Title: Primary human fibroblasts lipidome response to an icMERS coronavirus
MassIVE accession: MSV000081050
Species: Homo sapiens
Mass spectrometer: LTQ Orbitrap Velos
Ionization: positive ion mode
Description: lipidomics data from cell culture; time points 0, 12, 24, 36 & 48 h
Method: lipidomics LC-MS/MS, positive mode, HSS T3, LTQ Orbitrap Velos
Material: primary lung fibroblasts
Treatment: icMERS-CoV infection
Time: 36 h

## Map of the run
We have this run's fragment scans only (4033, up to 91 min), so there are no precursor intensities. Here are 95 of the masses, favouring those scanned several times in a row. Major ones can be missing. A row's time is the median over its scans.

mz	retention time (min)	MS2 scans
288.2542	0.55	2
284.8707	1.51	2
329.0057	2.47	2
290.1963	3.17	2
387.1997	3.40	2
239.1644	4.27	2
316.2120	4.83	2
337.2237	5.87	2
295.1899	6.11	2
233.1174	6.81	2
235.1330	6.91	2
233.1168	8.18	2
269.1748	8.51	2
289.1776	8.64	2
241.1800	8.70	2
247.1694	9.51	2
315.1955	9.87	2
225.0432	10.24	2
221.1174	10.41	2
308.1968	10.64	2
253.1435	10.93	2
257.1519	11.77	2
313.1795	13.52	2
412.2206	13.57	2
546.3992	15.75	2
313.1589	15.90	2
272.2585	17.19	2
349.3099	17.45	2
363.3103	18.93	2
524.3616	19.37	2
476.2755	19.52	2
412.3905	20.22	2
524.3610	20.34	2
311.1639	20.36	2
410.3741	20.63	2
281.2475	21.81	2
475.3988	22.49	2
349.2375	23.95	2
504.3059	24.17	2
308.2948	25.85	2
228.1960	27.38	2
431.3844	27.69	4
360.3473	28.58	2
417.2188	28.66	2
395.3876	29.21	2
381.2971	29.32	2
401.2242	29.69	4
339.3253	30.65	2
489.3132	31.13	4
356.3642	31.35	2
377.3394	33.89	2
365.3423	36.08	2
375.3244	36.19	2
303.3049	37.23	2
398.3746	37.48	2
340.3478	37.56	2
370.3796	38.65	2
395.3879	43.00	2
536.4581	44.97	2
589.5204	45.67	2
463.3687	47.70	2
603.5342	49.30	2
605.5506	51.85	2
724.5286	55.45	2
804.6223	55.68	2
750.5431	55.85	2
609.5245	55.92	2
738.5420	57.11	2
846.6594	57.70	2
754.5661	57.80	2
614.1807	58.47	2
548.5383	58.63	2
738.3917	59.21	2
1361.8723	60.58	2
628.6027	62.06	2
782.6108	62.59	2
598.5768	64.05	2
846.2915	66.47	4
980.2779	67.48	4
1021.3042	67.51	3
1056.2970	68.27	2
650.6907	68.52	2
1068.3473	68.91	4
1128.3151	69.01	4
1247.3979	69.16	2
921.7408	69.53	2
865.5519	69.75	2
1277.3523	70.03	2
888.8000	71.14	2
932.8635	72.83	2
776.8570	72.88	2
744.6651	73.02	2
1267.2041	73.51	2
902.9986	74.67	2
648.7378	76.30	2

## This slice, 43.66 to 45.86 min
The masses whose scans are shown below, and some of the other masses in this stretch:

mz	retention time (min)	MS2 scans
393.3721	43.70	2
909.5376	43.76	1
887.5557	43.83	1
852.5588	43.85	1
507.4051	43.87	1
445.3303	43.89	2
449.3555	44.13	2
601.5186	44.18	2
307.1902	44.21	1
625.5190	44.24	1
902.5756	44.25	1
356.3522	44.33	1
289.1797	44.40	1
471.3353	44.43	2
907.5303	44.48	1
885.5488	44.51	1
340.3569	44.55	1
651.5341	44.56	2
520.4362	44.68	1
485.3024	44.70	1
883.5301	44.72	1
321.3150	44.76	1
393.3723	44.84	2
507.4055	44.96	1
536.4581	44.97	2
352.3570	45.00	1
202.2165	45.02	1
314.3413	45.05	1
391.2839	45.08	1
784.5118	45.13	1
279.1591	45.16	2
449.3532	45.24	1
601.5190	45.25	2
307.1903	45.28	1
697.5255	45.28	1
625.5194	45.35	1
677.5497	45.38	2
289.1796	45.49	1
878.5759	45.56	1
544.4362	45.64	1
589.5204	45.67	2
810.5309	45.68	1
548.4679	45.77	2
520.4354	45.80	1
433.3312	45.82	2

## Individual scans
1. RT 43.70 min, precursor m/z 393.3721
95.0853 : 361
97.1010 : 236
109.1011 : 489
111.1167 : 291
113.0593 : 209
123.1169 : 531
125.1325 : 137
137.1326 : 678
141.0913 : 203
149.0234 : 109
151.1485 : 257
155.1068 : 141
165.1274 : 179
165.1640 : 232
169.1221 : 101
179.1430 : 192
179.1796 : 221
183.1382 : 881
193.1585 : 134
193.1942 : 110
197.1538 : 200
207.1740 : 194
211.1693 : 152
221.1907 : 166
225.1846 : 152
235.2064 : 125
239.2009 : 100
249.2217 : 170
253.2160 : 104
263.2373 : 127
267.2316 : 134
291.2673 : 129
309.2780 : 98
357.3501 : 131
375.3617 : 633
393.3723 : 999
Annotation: Best ion formula, uncertain: C26H49O2+.
Assigned peaks:
  95.0853: C7H11+
  97.1010: C7H13+
  109.1011: C8H13+
  111.1167: C8H15+
  113.0593: C6H9O2+
  123.1169: C9H15+
  125.1325: C9H17+
  137.1326: C10H17+
  141.0913: C8H13O2+
  151.1485: C11H19+
  155.1068: C9H15O2+
  165.1274: C11H17O+
  165.1640: C12H21+
  169.1221: C10H17O2+
  179.1430: C12H19O+
  179.1796: C13H23+
  183.1382: C11H19O2+
  193.1585: C13H21O+
  193.1942: C14H25+
  197.1538: C12H21O2+
  207.1740: C14H23O+
  211.1693: C13H23O2+
  221.1907: C15H25O+
  225.1846: C14H25O2+
  235.2064: C16H27O+
  239.2009: C15H27O2+
  249.2217: C17H29O+
  253.2160: C16H29O2+
  263.2373: C18H31O+
  267.2316: C17H31O2+
  291.2673: C20H35O+
  309.2780: C20H37O2+
  357.3501: C26H45+
  375.3617: C26H47O+
  393.3723: precursor

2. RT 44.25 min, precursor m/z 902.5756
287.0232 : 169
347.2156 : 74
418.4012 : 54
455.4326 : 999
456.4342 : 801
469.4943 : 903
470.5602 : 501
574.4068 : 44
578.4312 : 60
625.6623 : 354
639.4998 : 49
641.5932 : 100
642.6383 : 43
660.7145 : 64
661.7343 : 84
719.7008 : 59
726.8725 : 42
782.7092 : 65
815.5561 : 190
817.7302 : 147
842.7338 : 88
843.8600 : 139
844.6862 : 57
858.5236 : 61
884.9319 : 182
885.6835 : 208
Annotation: The ion is C47H85NO13P+. This ion alone may not settle the call.
Assigned peaks:
  574.4068: C27H61NO9P+
  578.4312: C34H61NO4P+
  639.4998: C41H67O5+
  815.5561: C47H77NO10+•

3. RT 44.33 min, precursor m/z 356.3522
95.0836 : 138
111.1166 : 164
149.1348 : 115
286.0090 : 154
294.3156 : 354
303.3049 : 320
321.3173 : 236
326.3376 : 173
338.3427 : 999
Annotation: The ion is C22H46NO2+.
Assigned peaks:
  111.1166: C8H15+
  294.3156: C20H40N+
  303.3049: C22H39+
  338.3427: C22H44NO+

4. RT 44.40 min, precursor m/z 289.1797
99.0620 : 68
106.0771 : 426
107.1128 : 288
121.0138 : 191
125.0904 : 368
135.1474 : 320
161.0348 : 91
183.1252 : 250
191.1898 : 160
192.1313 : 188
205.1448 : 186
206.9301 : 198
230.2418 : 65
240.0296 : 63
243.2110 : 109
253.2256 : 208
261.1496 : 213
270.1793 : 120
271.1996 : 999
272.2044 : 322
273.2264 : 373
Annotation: Best ion formula, uncertain: C18H25O3+. This ion alone may not settle the call. Some main peaks are unassigned, so the spectrum may be mixed.

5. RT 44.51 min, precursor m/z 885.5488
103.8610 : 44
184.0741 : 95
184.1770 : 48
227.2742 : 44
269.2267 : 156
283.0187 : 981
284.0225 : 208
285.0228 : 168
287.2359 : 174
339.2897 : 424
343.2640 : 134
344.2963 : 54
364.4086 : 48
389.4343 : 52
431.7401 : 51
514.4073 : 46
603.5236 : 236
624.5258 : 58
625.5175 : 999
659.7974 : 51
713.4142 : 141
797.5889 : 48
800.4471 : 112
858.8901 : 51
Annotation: Best ion formula, uncertain: C47H82O13P+.
Assigned peaks:
  227.2742: C16H35+
  269.2267: C20H29+
  287.2359: C20H31O+
  339.2897: C21H39O3+
  343.2640: C23H35O2+
  800.4471: C41H69O13P+•

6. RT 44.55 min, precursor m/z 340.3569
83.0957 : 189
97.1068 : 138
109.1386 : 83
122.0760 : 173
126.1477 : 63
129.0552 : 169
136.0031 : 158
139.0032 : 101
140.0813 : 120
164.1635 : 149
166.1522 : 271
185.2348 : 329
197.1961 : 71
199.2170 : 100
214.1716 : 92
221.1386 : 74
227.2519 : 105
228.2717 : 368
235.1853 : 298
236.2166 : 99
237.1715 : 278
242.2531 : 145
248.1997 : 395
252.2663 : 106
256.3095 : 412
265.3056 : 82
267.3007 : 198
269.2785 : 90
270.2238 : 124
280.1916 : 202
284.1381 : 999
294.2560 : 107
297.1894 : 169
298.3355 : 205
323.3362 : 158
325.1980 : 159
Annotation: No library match. No confident formula. By mass alone: 140.0813 C6H10N3O+, 129.0552 C6H9O3+.

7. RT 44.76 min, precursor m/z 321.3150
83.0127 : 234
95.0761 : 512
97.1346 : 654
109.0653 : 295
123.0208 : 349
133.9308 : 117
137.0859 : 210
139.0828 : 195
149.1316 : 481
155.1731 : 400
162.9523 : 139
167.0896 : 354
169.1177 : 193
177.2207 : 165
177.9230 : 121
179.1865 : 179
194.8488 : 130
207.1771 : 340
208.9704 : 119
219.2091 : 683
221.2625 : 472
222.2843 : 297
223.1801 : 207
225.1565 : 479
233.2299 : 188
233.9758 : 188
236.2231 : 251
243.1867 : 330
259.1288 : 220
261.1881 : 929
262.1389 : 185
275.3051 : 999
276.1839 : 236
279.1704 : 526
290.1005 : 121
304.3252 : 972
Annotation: The ion is C22H41O+. A better scan would help confirm this. Some main peaks are unassigned, so the spectrum may be mixed.

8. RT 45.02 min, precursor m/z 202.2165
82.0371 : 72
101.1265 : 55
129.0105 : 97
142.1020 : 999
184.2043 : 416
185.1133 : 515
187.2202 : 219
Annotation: Best ion formula, uncertain: C12H28NO+. Some main peaks are unassigned, so the spectrum may be mixed.

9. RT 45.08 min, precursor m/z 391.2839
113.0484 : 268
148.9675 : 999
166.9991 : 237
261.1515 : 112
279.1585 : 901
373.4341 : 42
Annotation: C24H39O4+; most likely C24H38O4 as [M+H]+. No structure assigned. Some main peaks are unassigned, so the spectrum may be mixed.

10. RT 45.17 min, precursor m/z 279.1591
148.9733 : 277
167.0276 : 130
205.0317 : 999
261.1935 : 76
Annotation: Best ion formula, uncertain: C16H23O4+. A better scan would help confirm this. Some main peaks are unassigned, so the spectrum may be mixed.

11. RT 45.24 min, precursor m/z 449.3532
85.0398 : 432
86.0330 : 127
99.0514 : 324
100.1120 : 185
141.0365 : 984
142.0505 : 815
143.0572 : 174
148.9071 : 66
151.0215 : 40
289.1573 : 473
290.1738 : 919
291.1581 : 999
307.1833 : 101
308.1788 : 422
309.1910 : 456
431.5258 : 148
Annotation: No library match. No confident formula. By mass alone: 142.0505 C6H8NO3+, 100.1120 C6H14N+, 85.0398 C3H5N2O+.

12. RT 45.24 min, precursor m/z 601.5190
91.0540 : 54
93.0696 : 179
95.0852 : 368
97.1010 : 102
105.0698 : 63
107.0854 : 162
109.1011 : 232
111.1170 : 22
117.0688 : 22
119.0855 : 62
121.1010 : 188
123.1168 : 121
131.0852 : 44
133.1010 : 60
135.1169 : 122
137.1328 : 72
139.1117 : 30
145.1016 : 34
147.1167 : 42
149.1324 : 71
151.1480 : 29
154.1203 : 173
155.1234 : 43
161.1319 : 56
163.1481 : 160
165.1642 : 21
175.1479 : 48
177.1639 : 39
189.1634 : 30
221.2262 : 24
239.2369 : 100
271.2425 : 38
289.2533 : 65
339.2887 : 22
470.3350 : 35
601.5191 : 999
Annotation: C39H69O4+; most likely C39H70O5 as [M+H-H2O]+. No structure assigned. Class: Glycerolipids.
Assigned peaks:
  91.0540: C7H7+
  93.0696: C7H9+
  95.0852: C7H11+
  97.1010: C7H13+
  105.0698: C8H9+
  107.0854: C8H11+
  109.1011: C8H13+
  111.1170: C8H15+
  119.0855: C9H11+
  121.1010: C9H13+
  123.1168: C9H15+
  131.0852: C10H11+
  133.1010: C10H13+
  135.1169: C10H15+
  137.1328: C10H17+
  139.1117: C9H15O+
  145.1016: C11H13+
  147.1167: C11H15+
  149.1324: C11H17+
  151.1480: C11H19+
  161.1319: C12H17+
  163.1481: C12H19+
  165.1642: C12H21+
  175.1479: C13H19+
  177.1639: C13H21+
  189.1634: C14H21+
  221.2262: C16H29+
  239.2369: C16H31O+
  271.2425: C20H31+
  289.2533: C20H33O+
  339.2887: C21H39O3+
  601.5191: precursor

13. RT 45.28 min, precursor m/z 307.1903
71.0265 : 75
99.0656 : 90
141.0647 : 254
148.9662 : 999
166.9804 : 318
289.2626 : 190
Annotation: The ion is C18H27O4+. A better scan would help confirm this. Some main peaks are unassigned, so the spectrum may be mixed.

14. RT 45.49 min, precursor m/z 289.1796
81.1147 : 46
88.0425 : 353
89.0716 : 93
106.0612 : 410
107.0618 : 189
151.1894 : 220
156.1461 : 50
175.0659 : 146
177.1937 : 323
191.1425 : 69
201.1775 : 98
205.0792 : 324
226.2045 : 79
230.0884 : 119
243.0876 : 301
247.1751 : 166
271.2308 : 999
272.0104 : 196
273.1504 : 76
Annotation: Best ion formula, uncertain: C18H25O3+. This ion alone may not settle the call. Some main peaks are unassigned, so the spectrum may be mixed.

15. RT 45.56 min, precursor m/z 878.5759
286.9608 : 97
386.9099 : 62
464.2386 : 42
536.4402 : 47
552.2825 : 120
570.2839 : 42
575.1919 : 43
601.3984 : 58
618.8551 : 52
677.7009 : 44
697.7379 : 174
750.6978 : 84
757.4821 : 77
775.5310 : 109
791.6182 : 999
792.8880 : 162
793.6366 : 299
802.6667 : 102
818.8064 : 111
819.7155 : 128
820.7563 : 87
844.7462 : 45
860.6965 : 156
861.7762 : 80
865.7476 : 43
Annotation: Best ion formula, uncertain: C45H85NO13P+. This ion alone may not settle the call.

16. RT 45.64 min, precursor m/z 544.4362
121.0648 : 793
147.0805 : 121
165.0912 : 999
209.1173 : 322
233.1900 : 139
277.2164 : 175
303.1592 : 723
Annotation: The ion is C34H58NO4+.
Assigned peaks:
  121.0648: C8H9O+
  147.0805: C10H11O+
  165.0912: C10H13O2+
  209.1173: C12H17O3+
  233.1900: C16H25O+
  277.2164: C18H29O2+
  303.1592: C18H23O4+

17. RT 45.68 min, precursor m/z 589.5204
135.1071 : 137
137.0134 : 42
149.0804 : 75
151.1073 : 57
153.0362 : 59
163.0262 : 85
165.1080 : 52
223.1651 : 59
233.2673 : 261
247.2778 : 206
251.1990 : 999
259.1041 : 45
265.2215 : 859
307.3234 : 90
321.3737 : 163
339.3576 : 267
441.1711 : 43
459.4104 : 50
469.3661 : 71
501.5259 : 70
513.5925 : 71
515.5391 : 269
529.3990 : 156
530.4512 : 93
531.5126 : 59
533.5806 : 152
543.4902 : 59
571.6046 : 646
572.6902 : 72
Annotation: The ion is C38H69O4+. A better scan would help confirm this. Some main peaks are unassigned, so the spectrum may be mixed.

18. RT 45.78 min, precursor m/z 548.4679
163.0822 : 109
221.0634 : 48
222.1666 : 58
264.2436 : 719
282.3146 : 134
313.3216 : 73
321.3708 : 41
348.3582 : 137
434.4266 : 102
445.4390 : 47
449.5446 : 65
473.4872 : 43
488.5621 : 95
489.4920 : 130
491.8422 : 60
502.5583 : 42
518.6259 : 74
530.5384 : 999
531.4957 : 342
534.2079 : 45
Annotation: The ion is C34H62NO4+. A better scan would help confirm this. Some main peaks are unassigned, so the spectrum may be mixed.

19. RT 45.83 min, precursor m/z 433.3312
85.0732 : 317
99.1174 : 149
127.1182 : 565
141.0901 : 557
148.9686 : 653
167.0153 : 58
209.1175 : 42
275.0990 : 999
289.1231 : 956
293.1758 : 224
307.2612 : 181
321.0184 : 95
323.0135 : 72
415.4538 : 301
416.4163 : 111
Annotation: Best ion formula, uncertain: C27H45O4+. Some main peaks are unassigned, so the spectrum may be mixed.

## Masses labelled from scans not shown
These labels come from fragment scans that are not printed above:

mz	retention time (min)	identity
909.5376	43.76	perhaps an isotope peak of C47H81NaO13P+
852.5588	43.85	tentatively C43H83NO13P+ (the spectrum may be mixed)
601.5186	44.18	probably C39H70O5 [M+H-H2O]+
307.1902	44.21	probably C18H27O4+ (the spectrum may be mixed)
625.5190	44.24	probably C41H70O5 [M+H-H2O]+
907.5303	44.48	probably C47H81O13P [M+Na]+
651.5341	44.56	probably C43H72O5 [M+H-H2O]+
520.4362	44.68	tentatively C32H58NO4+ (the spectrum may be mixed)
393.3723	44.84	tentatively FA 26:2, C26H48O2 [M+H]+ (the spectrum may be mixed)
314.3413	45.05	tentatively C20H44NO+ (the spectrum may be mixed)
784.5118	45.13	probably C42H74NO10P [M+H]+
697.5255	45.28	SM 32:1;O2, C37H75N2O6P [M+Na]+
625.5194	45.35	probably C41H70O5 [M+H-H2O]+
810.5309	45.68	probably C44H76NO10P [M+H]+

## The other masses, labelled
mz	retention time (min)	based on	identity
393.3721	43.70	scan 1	tentatively C26H49O2+
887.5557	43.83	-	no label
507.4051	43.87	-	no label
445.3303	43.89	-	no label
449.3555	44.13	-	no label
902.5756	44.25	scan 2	probably C47H85NO13P+
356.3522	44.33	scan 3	C22H46NO2+
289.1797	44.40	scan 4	tentatively C18H25O3+ (the spectrum may be mixed)
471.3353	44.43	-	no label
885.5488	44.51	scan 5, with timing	probably [M+H]+ of the molecule that gives 907.5303 (C47H81O13P)
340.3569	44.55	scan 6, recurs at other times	no label (perhaps background, or a peak's tail)
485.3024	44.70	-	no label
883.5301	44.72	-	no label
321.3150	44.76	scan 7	probably C22H41O+ (the spectrum may be mixed)
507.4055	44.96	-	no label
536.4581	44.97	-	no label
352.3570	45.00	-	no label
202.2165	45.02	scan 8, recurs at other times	tentatively C12H28NO+ (the spectrum may be mixed) (perhaps background, or a peak's tail)
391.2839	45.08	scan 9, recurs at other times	probably C24H38O4 [M+H]+ (the spectrum may be mixed) (perhaps background, or a peak's tail)
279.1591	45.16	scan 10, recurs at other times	tentatively C16H23O4+ (the spectrum may be mixed) (perhaps background, or a peak's tail)
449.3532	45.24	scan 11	no label
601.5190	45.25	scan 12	probably C39H70O5 [M+H-H2O]+
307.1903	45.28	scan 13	probably C18H27O4+ (the spectrum may be mixed)
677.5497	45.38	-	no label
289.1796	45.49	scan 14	tentatively C18H25O3+ (the spectrum may be mixed)
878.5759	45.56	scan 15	tentatively C45H85NO13P+
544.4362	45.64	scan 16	C34H58NO4+
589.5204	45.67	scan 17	probably C38H69O4+ (the spectrum may be mixed)
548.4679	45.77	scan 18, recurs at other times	probably C34H62NO4+ (the spectrum may be mixed) (perhaps background, or a peak's tail)
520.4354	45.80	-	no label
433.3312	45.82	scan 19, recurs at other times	tentatively C27H45O4+ (the spectrum may be mixed) (perhaps background, or a peak's tail)

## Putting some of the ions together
- At 44.48 min, 2 masses probably come from one molecule, C47H81O13P: 907.5303 [M+Na]+ and 885.5488 [M+H]+.